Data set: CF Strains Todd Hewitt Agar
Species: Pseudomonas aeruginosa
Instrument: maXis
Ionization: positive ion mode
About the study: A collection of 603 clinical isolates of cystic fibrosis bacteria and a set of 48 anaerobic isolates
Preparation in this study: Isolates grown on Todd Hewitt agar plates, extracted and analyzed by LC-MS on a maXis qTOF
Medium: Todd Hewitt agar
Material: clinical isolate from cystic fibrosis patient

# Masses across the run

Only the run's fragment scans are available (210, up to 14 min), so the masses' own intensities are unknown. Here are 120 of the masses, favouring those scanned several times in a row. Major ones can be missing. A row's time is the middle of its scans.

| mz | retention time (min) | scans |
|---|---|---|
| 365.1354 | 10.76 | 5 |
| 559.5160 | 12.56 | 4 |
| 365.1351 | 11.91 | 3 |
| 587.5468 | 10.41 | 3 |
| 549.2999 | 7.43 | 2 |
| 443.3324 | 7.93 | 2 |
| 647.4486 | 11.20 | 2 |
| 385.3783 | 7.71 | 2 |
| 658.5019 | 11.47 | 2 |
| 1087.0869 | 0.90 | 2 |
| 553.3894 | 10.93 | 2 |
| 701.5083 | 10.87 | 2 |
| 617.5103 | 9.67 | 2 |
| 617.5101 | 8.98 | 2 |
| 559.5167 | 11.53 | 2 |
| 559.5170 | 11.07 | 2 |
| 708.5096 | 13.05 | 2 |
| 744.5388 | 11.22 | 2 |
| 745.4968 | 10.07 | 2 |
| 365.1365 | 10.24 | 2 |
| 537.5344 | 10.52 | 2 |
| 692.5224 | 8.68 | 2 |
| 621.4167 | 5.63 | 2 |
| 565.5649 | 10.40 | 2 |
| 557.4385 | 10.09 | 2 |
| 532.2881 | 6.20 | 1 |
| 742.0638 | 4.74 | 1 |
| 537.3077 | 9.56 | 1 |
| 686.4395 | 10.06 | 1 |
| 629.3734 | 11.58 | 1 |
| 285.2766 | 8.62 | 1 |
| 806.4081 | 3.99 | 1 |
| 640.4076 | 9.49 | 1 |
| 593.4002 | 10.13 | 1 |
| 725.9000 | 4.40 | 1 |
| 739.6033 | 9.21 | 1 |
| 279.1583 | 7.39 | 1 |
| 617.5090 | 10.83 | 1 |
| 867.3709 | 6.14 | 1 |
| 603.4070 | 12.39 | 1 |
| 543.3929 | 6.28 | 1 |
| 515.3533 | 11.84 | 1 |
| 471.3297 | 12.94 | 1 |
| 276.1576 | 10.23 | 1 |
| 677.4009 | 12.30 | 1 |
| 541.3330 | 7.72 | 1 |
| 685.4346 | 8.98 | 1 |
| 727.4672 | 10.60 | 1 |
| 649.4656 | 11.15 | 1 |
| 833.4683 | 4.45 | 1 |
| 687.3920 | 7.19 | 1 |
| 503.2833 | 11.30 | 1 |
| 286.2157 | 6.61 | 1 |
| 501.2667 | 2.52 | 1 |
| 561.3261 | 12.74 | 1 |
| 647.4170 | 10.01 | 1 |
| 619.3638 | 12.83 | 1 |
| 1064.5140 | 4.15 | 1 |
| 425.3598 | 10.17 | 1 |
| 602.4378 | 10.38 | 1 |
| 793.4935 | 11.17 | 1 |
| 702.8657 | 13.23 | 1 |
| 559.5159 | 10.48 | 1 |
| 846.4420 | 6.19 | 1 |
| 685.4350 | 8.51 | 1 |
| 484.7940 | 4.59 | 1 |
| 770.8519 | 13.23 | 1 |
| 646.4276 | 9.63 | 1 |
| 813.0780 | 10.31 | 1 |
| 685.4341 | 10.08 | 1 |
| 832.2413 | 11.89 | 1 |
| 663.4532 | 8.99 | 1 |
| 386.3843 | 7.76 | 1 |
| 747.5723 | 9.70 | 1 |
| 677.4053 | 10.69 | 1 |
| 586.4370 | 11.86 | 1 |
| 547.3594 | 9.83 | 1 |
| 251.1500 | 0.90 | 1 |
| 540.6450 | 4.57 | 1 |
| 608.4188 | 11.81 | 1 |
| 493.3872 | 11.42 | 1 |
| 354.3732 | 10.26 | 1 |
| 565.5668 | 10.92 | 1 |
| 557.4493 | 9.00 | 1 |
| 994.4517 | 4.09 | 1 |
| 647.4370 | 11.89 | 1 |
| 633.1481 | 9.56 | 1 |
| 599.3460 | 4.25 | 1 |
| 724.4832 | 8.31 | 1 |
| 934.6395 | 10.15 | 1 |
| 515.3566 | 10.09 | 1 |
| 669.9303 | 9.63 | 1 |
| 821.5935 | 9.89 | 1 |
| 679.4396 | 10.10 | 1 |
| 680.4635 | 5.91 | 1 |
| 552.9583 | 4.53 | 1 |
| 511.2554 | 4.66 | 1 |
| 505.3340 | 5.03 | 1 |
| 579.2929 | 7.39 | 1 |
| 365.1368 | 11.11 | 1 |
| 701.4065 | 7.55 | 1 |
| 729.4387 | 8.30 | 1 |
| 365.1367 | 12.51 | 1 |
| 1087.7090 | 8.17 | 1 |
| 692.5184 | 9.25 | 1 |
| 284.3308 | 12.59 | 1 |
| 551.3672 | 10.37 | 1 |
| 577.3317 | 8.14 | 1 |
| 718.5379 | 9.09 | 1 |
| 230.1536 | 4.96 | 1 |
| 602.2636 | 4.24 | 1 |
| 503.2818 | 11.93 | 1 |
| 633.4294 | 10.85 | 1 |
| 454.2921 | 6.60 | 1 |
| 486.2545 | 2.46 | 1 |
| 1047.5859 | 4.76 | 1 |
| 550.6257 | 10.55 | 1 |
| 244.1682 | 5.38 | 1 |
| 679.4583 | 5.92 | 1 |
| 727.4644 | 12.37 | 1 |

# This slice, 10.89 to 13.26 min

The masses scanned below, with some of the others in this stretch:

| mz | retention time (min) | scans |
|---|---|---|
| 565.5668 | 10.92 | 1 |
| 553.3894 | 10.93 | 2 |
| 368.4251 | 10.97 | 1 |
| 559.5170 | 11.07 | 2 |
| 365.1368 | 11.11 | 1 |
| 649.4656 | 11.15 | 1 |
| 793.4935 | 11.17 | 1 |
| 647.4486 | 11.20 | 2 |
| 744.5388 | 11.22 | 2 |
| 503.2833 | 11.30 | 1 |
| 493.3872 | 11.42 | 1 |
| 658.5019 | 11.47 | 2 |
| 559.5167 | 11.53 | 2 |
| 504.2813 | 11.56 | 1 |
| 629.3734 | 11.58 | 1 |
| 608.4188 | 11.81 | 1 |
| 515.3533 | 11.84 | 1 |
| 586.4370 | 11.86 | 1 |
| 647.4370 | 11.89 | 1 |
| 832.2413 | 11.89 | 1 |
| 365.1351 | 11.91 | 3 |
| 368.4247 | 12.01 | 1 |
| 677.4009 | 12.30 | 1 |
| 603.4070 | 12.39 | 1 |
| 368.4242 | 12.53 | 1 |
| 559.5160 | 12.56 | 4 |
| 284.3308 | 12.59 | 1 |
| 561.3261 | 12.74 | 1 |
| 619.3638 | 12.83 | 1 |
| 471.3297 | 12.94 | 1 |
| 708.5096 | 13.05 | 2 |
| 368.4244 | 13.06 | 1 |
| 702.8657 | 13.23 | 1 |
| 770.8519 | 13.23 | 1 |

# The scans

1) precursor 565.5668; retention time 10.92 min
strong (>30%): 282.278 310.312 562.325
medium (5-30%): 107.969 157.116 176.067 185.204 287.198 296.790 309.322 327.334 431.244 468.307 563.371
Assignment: Ion formula probably C36H73N2O2+. Much of the strong signal is not assigned to this ion.

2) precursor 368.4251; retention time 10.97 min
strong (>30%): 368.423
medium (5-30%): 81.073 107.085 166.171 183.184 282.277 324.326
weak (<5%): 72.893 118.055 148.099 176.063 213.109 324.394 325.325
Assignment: Ion formula probably C25H54N+. This scan alone may not settle the call.

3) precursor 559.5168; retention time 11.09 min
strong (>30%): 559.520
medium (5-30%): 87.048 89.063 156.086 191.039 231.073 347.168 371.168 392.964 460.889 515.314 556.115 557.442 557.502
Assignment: Ion formula probably C34H68N2NaO2+. Another ion of the same compound would help confirm this.

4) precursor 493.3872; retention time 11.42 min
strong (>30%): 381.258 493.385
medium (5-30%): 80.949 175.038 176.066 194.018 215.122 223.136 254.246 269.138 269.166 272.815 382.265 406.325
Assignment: Ion formula probably C28H54NaO5+. This scan alone may not settle the call.

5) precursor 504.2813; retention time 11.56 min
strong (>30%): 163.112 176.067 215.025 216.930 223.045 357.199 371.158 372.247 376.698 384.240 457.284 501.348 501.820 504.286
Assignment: Fragments with one fitting formula: 163.112 C11H15O+.

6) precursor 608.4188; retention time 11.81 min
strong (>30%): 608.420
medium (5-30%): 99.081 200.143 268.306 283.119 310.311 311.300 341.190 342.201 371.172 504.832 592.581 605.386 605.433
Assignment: Ion formula probably C36H60NNaO3P+. Another ion of the same compound would help confirm this.

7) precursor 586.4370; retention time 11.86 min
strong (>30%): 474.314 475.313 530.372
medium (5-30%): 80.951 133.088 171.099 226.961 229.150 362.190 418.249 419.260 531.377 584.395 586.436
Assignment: Ion formula probably C36H61NO3P+. This scan alone may not settle the call.

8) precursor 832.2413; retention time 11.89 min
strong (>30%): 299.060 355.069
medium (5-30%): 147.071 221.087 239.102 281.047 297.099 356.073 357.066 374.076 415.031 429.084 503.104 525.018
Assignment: No confident match or formula.

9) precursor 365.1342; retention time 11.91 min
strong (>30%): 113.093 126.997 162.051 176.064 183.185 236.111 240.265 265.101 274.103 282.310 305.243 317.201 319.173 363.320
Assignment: Ion formula probably C20H22NaO5+. This scan alone may not settle the call. Much of the strong signal is not assigned to this ion.

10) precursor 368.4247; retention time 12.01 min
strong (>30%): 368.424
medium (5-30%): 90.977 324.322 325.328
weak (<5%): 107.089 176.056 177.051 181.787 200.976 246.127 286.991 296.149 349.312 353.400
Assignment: Ion formula probably C25H54N+.

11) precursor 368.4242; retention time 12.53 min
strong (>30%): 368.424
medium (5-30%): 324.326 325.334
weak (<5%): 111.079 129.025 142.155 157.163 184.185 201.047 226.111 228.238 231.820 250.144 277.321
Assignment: Ion formula probably C25H54N+. This scan alone may not settle the call.

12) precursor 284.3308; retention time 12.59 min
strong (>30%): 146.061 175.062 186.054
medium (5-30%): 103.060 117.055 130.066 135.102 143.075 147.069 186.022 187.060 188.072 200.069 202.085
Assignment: Ion formula probably C19H42N+. Much of the strong signal is not assigned to this ion.

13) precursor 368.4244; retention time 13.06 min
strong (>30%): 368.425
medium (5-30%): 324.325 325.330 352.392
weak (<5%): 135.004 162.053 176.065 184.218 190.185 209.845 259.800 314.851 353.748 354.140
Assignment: Ion formula probably C25H54N+. This scan alone may not settle the call.

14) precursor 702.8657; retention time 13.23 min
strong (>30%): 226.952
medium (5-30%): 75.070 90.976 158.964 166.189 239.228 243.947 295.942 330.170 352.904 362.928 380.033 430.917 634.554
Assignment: Reads as salt cluster ion. This scan alone may not settle the call.

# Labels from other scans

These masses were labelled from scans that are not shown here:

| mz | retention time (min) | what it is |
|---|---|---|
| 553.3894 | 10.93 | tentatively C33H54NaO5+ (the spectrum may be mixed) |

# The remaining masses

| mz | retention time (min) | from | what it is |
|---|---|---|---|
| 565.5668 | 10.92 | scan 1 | tentatively C36H73N2O2+ (the spectrum may be mixed) |
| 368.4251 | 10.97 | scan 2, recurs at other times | tentatively C25H54N+ (perhaps background, or a peak's tail) |
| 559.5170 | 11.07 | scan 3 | tentatively C34H68N2NaO2+ |
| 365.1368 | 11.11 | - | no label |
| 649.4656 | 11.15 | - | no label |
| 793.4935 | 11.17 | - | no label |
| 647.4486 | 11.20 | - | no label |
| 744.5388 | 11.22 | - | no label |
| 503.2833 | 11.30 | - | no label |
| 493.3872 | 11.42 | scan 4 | tentatively C28H54NaO5+ |
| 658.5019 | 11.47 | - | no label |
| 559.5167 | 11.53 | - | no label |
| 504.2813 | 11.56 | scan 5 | no label |
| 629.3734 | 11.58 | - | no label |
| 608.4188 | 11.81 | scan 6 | tentatively C36H60NNaO3P+ |
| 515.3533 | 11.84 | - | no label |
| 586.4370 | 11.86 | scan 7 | tentatively C36H61NO3P+ |
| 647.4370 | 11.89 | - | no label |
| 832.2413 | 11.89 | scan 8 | no label |
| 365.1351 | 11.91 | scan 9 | tentatively C20H22NaO5+ (the spectrum may be mixed) |
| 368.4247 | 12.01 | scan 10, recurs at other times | tentatively C25H54N+ (perhaps background, or a peak's tail) |
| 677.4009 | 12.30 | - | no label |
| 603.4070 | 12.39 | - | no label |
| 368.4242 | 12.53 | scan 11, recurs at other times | tentatively C25H54N+ (perhaps background, or a peak's tail) |
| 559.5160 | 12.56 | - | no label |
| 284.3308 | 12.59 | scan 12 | tentatively C19H42N+ (the spectrum may be mixed) |
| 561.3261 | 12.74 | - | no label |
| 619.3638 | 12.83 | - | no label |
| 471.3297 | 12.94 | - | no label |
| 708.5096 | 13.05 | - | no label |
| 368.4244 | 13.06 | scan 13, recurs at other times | tentatively C25H54N+ (perhaps background, or a peak's tail) |
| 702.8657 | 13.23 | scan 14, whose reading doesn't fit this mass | no label |
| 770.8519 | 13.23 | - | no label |